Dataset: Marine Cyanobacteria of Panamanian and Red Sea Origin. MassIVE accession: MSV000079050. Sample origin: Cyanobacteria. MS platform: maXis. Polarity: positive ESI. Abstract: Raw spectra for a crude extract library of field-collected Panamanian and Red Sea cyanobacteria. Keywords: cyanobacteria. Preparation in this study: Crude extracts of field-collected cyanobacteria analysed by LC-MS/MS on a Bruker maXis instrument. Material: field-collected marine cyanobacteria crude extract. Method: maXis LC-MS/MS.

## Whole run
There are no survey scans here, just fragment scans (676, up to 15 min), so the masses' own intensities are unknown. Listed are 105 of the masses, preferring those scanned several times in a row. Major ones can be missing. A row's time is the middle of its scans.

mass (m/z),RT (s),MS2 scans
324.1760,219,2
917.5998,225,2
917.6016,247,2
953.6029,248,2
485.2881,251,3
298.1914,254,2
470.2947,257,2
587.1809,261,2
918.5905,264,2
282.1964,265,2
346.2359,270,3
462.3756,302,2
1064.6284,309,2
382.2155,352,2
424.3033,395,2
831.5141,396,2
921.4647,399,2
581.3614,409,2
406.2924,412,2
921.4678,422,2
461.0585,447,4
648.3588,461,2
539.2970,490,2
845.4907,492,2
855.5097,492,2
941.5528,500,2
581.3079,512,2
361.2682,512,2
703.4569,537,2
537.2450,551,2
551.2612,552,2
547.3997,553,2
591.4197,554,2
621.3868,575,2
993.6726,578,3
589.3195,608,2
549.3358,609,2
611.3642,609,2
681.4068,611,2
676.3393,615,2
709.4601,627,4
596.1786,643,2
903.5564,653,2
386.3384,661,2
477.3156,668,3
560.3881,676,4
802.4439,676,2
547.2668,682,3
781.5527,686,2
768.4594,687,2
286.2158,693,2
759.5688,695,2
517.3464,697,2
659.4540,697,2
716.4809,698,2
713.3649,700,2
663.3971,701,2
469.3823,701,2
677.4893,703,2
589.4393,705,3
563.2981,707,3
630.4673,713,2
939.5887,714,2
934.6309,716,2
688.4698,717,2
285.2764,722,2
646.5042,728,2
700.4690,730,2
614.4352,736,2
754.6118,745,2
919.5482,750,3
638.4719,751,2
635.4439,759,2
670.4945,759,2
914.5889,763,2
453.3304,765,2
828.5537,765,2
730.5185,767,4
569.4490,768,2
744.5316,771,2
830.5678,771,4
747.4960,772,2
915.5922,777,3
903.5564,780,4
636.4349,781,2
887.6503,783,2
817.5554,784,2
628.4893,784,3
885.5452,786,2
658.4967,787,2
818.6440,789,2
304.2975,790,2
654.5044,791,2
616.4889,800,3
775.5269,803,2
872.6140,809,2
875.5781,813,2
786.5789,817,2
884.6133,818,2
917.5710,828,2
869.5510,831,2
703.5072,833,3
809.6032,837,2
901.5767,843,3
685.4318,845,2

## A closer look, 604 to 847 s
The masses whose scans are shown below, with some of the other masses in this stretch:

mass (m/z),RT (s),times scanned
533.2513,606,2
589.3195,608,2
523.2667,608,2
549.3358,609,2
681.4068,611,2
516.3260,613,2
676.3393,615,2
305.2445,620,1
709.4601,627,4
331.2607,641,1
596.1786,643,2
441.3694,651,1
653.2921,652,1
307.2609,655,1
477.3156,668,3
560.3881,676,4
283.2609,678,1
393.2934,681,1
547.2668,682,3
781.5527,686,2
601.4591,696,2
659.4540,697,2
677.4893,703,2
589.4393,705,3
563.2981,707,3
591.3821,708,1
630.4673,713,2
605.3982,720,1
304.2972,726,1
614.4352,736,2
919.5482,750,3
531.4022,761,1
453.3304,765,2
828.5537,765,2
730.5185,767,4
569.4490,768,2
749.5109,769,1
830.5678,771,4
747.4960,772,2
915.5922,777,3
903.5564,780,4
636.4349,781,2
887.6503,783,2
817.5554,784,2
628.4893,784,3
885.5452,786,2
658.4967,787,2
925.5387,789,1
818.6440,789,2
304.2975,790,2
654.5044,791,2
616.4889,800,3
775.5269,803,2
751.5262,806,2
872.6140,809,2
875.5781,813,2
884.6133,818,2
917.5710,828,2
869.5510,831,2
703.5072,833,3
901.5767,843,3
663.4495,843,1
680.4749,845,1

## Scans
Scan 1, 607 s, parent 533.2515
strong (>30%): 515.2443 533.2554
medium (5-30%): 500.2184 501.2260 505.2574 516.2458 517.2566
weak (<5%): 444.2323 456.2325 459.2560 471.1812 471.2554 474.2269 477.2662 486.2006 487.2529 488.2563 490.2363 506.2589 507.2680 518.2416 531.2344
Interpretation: Tentative composition C33H33N4O3+. (p = 0.60).
Peak formulas, by exact mass: 459.2560 C31H31N4+ loss of C2H2O3; 471.1812 C30H23N4O2+; 471.2554 C32H31N4+ loss of CH2O3; 477.2662 C31H33N4O+ loss of C2O2; 487.2529 C32H31N4O+ loss of CH2O2; 501.2260 C32H29N4O2+ loss of CH4O; 505.2574 C32H33N4O2+ loss of CO; 515.2443 C33H31N4O2+ loss of H2O; 533.2554 C33H33N4O3+ (precursor)

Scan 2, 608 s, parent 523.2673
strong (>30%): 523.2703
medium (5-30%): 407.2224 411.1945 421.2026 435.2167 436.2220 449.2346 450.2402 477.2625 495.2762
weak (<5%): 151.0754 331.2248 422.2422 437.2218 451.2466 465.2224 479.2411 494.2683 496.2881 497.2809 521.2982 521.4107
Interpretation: Likely formula C32H34N4O3 ([M+H]+, ion C32H35N4O3+). A better scan would help confirm this. (p = 0.77).
Peak formulas, by exact mass: 151.0754 C9H11O2+; 407.2224 C27H27N4+; 411.1945 C28H27O3+; 421.2026 C27H25N4O+; 435.2167 C28H27N4O+ loss of C4H8O2; 449.2346 C29H29N4O+ loss of C3H6O2; 450.2402 C31H32NO2+ loss of CH3N3O; 451.2466 C29H31N4O+ loss of C3H4O2; 465.2224 C30H29N2O3+ loss of C2H6N2; 477.2625 C31H33N4O+ loss of CH2O2; 479.2411 C30H31N4O2+ loss of C2H4O; 495.2762 C31H35N4O2+ loss of CO; 523.2703 C32H35N4O3+ (precursor)

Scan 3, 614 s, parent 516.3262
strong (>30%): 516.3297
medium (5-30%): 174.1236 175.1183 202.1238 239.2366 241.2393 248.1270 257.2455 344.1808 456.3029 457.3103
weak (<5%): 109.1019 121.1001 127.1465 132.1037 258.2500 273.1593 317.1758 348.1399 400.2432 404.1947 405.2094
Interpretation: Likely formula C28H47NO6 ([M+Na]+, ion C28H47NNaO6+). A better scan would help confirm this. (p = 0.78).
Peak formulas, by exact mass: 109.1019 C8H13+; 127.1465 C9H19+; 132.1037 C6H14NO2+; 174.1236 C10H17NNa+; 202.1238 C13H16NO+; 239.2366 C16H31O+; 257.2455 C16H33O2+; 344.1808 C18H27NNaO4+; 348.1399 C16H23NNaO6+; 400.2432 C22H35NNaO4+; 516.3297 C28H47NNaO6+ (precursor)

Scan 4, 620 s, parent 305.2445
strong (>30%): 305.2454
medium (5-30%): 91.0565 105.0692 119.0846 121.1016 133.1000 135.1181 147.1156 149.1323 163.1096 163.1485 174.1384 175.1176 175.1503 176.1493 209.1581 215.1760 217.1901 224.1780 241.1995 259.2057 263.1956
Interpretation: Tentative composition C20H33O2+. (p = 0.74).
Peak formulas, by exact mass: 105.0692 C8H9+; 119.0846 C9H11+; 121.1016 C9H13+; 133.1000 C10H13+; 135.1181 C10H15+; 147.1156 C11H15+; 149.1323 C11H17+; 163.1485 C12H19+; 259.2057 C18H27O+ loss of C2H6O; 305.2454 C20H33O2+ (precursor)

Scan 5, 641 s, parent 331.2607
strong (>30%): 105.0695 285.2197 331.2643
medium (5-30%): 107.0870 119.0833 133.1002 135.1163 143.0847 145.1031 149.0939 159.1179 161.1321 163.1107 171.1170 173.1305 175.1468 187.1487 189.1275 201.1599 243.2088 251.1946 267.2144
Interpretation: Composition C22H35O2+; not identified further. (p = 1.00).
Peak formulas, by exact mass: 105.0695 C8H9+; 107.0870 C8H11+; 133.1002 C10H13+; 135.1163 C10H15+; 143.0847 C11H11+; 145.1031 C11H13+; 159.1179 C12H15+; 161.1321 C12H17+; 163.1107 C11H15O+; 171.1170 C13H15+; 173.1305 C13H17+; 175.1468 C13H19+; 187.1487 C14H19+; 189.1275 C13H17O+; 243.2088 C18H27+ loss of C4H8O2; 285.2197 C20H29O+ loss of C2H6O; 331.2643 C22H35O2+ (precursor)

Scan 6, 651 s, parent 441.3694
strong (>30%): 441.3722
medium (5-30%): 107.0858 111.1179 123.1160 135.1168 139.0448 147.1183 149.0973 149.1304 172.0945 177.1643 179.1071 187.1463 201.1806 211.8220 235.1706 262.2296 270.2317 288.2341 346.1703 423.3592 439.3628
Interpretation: Tentative composition C30H49O2+. (p = 0.79).
Candidates for C30H48O2 [M+H]+, with the chance of each: 11-oxo-alpha-amyrin, CC1CCC2(C)CCC3(C)C(=CC(=O)C4C5(C)CCC(O)C(C)(C)C5CCC43C)C2C1C 20%; other 80%
Peak formulas, by exact mass: 107.0858 C8H11+; 111.1179 C8H15+; 123.1160 C9H15+; 135.1168 C10H15+; 147.1183 C11H15+; 149.0973 C10H13O+; 177.1643 C13H21+; 179.1071 C11H15O2+; 187.1463 C14H19+; 235.1706 C15H23O2+; 423.3592 C30H47O+ loss of H2O; 441.3722 C30H49O2+ (precursor)

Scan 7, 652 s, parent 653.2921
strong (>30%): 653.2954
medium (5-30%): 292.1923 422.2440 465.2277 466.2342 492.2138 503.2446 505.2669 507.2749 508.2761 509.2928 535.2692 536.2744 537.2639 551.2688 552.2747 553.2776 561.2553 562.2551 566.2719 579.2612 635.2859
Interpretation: Tentative composition C37H41N4O7+. A better scan would help confirm this. (p = 0.63).
Peak formulas, by exact mass: 292.1923 C17H26NO3+; 579.2612 C34H35N4O5+ loss of C3H6O2; 635.2859 C37H39N4O6+ loss of H2O; 653.2954 C37H41N4O7+ (precursor)

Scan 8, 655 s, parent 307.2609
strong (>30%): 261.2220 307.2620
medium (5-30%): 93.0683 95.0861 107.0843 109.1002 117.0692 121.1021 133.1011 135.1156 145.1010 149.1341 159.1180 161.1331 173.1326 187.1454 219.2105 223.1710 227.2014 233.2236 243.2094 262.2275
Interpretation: Tentatively the lipid FA 18:3 ethyl ester (C20H34O2, [M+H]+). (p = 0.56).
Peak formulas, by exact mass: 93.0683 C7H9+; 95.0861 C7H11+; 107.0843 C8H11+; 109.1002 C8H13+; 117.0692 C9H9+; 121.1021 C9H13+; 133.1011 C10H13+; 135.1156 C10H15+; 145.1010 C11H13+; 149.1341 C11H17+; 159.1180 C12H15+; 161.1331 C12H17+; 219.2105 C16H27+ loss of C4H8O2; 223.1710 C14H23O2+ loss of C6H12; 227.2014 C14H27O2+ loss of C6H8; 243.2094 C18H27+; 261.2220 C18H29O+ loss of C2H6O; 307.2620 C20H35O2+ (precursor)

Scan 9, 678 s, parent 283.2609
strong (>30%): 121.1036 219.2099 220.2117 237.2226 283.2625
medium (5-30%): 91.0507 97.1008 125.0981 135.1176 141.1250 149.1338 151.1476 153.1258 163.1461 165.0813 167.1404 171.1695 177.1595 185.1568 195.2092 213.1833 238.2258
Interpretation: Likely formula C18H34O2 ([M+H]+, ion C18H35O2+). (p = 0.85). Class: Fatty Acyls.
Peak formulas, by exact mass: 97.1008 C7H13+; 135.1176 C10H15+; 149.1338 C11H17+; 151.1476 C11H19+; 153.1258 C10H17O+; 195.2092 C14H27+ loss of C4H8O2; 213.1833 C13H25O2+ loss of C5H10; 219.2099 C16H27+; 237.2226 C16H29O+ loss of C2H6O; 283.2625 C18H35O2+ (precursor)

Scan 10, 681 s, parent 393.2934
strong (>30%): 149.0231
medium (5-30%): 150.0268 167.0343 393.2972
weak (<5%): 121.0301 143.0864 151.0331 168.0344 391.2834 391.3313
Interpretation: Likely formula C22H42O4 ([M+Na]+, ion C22H42NaO4+).

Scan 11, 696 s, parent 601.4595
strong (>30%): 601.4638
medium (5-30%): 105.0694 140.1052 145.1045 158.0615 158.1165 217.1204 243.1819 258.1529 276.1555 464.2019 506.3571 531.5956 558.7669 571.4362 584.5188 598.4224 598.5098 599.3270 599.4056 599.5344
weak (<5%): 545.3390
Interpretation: Tentative composition C32H66NaO8+. Another ion of the same compound would help confirm this.

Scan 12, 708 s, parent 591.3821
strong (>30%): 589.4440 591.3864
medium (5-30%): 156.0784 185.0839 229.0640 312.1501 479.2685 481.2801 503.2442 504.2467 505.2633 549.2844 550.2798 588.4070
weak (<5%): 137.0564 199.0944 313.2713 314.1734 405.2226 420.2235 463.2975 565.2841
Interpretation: Tentative composition C32H56NaO8+. A better scan would help confirm this.

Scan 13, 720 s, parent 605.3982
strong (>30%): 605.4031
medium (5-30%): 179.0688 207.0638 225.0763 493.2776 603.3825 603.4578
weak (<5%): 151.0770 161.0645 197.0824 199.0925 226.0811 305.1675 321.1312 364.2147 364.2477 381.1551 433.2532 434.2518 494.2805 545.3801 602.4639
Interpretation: Tentative composition C33H58NaO8+. A better scan would help confirm this. (p = 0.72).
Peak formulas, by exact mass: 151.0770 C9H11O2+; 197.0824 C10H13O4+; 199.0925 C8H16NaO4+; 225.0763 C11H13O5+; 381.1551 C17H26NaO8+; 433.2532 C23H38NaO6+; 493.2776 C25H42NaO8+; 545.3801 C31H54NaO6+ loss of C2H4O2; 605.4031 C33H58NaO8+ (precursor)

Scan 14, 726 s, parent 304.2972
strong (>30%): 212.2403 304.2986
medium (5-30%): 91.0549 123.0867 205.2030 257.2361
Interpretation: Tentatively Benzododecinium, CCCCCCCCCCCC[N+](C)(C)Cc1ccccc1 or a related isomer (C21H38N, [M]+).

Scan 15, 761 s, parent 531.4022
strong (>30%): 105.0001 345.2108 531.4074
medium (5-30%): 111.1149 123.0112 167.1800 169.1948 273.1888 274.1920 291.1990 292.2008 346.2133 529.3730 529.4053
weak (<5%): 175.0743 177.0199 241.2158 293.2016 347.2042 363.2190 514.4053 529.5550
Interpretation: Likely formula C30H58O5S ([M+H]+, ion C30H59O5S+). (p = 0.93). Class: Carboxylic acids and derivatives.
Candidates for C30H58O5S [M+H]+, with the chance of each: Didodecyl 3,3'-sulphinylbispropionate, CCCCCCCCCCCCOC(=O)CC[S+]([O-])CCC(=O)OCCCCCCCCCCCC 21%; CCCCCCCCCCCCOC(=O)CCSCCC(=O)OCCCCCCC(O)CCCCC 12%; other 67%
Peak formulas, by exact mass: 105.0001 C3H5O2S+; 123.0112 C3H7O3S+; 167.1800 C12H23+; 169.1948 C12H25+; 175.0743 C11H11O2+; 241.2158 C15H29O2+; 273.1888 C15H29O2S+; 345.2108 C18H33O4S+; 363.2190 C18H35O5S+; 531.4074 C30H59O5S+ (precursor)

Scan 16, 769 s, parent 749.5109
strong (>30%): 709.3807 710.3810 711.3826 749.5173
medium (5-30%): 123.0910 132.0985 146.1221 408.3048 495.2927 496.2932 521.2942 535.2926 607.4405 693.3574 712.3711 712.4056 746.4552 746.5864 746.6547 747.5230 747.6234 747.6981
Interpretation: Tentative composition C41H75NaO8P+. Another ion of the same compound would help confirm this. Much of the strong signal is not assigned to this ion.

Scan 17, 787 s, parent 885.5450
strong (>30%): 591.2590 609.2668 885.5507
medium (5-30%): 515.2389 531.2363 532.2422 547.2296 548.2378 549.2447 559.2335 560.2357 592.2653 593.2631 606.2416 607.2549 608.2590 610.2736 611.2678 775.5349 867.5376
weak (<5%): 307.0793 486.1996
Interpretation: Likely formula C55H72N4O6 ([M+H]+, ion C55H73N4O6+). A better scan would help confirm this. (p = 0.72).
Peak formulas, by exact mass: 531.2363 C33H31N4O3+; 547.2296 C33H31N4O4+; 548.2378 C35H34NO5+; 559.2335 C34H31N4O4+; 591.2590 C35H35N4O5+; 592.2653 C37H38NO6+; 607.2549 C35H35N4O6+; 609.2668 C35H37N4O6+; 867.5376 C55H71N4O5+ loss of H2O; 885.5507 C55H73N4O6+ (precursor)

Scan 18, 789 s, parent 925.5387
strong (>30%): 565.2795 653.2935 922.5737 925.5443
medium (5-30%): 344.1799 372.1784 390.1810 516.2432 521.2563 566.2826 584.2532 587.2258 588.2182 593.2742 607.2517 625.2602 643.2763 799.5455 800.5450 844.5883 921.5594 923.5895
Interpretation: Tentative composition C55H74N4NaO7+. Another ion of the same compound would help confirm this. (p = 0.58).
Peak formulas, by exact mass: 588.2182 C35H30N3O6+; 925.5443 C55H74N4NaO7+ (precursor)

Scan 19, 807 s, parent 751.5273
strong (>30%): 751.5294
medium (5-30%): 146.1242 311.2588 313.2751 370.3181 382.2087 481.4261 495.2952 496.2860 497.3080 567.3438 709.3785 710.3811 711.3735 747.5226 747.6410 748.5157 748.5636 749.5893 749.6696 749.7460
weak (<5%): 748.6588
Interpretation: Tentative composition C41H77NaO8P+. Another ion of the same compound would help confirm this.

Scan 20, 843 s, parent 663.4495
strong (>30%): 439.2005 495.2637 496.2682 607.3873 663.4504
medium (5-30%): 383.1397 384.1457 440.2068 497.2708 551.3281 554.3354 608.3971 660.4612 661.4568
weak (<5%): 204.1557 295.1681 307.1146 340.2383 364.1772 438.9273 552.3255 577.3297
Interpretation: Likely Tris(2,4-di-tert-butylphenyl)phosphate, CC(C)(C)c1ccc(OP(=O)(Oc2ccc(C(C)(C)C)cc2C(C)(C)C)Oc2ccc(C(C)(C)C)cc2C(C)(C)C)c(C(C)(C)C)c1 (C42H63O4P, [M+H]+). (p = 0.82).
Candidates for C42H63O4P [M+H]+, with the chance of each: Tris(2,4-di-tert-butylphenyl)phosphate, CC(C)(C)c1ccc(OP(=O)(Oc2ccc(C(C)(C)C)cc2C(C)(C)C)Oc2ccc(C(C)(C)C)cc2C(C)(C)C)c(C(C)(C)C)c1 82%; other 18%
Peak formulas, by exact mass: 307.1146 C23H15O+; 383.1397 C22H24O4P+; 439.2005 C26H32O4P+; 495.2637 C30H40O4P+; 551.3281 C34H48O4P+; 607.3873 C38H56O4P+ loss of C4H8; 663.4504 C42H64O4P+ (precursor)

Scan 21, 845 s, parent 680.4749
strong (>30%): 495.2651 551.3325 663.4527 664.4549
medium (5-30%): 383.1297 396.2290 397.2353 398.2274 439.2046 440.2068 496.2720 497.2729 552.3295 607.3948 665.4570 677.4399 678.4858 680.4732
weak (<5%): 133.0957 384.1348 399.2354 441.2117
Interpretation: Appears at about the same time as scan 20, and together they fit one molecule, C42H63O4P, as [M+H]+ there and [M+NH4]+ here. Likely Tris(2,4-di-tert-butylphenyl)phosphate, CC(C)(C)c1ccc(OP(=O)(Oc2ccc(C(C)(C)C)cc2C(C)(C)C)Oc2ccc(C(C)(C)C)cc2C(C)(C)C)c(C(C)(C)C)c1 (C42H63O4P, [M+NH4]+). (p = 0.76).
Candidates for C42H63O4P [M+NH4]+, with the chance of each: Tris(2,4-di-tert-butylphenyl)phosphate, CC(C)(C)c1ccc(OP(=O)(Oc2ccc(C(C)(C)C)cc2C(C)(C)C)Oc2ccc(C(C)(C)C)cc2C(C)(C)C)c(C(C)(C)C)c1 76%; other 24%
Peak formulas, by exact mass: 384.1348 C21H23NO4P+; 396.2290 C21H35NO4P+; 439.2046 C26H32O4P+; 495.2651 C30H40O4P+; 551.3325 C34H48O4P+; 552.3295 C33H47NO4P+; 607.3948 C38H56O4P+ loss of C4H11N; 663.4527 C42H64O4P+ loss of NH3; 680.4732 C42H67NO4P+ (precursor)

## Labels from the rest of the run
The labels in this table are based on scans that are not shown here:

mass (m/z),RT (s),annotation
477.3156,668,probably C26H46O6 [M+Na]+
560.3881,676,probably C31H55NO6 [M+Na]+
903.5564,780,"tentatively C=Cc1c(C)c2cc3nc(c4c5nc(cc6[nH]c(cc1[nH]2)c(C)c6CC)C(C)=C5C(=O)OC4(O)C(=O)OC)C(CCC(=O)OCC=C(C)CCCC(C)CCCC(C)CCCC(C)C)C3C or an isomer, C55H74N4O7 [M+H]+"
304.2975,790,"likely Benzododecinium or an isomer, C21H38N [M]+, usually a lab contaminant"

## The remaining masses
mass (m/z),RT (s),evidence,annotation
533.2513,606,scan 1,tentatively C33H33N4O3+
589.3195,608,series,"probably an ethoxylated polymer, one of a series 44.026 Da apart in neutral mass"
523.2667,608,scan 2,probably C32H34N4O3 [M+H]+
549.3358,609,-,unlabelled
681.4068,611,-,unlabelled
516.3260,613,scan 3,probably C28H47NO6 [M+Na]+
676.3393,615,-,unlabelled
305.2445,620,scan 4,tentatively C20H33O2+
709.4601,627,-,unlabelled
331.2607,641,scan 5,C22H35O2+
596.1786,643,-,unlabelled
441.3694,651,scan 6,tentatively C30H49O2+
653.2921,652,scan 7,tentatively C37H41N4O7+
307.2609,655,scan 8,"tentatively FA 18:3 ethyl ester, C20H34O2 [M+H]+"
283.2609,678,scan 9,probably C18H34O2 [M+H]+
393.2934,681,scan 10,probably C22H42O4 [M+Na]+
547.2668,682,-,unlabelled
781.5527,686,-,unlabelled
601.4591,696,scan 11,tentatively C32H66NaO8+
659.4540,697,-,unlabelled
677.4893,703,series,"probably an ethoxylated polymer, one of a series 44.026 Da apart in neutral mass"
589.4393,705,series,"probably an ethoxylated polymer, one of a series 44.026 Da apart in neutral mass"
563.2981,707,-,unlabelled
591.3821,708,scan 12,tentatively C32H56NaO8+
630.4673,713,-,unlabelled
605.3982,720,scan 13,tentatively C33H58NaO8+
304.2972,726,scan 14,"tentatively Benzododecinium or an isomer, C21H38N [M]+, usually a lab contaminant"
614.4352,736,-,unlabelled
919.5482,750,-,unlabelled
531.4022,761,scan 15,probably C30H58O5S [M+H]+
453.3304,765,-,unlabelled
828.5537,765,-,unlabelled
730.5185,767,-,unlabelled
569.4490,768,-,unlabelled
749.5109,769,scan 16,tentatively C41H75NaO8P+ (the spectrum may be mixed)
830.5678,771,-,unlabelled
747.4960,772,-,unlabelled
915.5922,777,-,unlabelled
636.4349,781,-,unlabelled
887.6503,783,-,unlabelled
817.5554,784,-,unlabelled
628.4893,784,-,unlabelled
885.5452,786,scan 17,probably C55H72N4O6 [M+H]+
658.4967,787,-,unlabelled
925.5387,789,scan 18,tentatively C55H74N4NaO7+
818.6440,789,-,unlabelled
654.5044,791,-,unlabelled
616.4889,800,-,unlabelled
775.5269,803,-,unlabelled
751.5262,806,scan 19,tentatively C41H77NaO8P+
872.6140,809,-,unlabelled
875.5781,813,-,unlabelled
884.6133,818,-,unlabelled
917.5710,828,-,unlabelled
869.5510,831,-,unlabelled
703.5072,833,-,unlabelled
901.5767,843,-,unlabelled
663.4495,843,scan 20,"likely Tris(2,4-di-tert-butylphenyl)phosphate, C42H63O4P [M+H]+, usually a lab contaminant"
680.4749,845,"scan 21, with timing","probably [M+NH4]+ of the molecule that gives 663.4495 (likely Tris(2,4-di-tert-butylphenyl)phosphate), usually a lab contaminant"

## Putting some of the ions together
- At 843 s, 2 masses probably come from one molecule, likely Tris(2,4-di-tert-butylphenyl)phosphate (C42H63O4P), usually a lab contaminant: 663.4495 [M+H]+ and 680.4749 [M+NH4]+.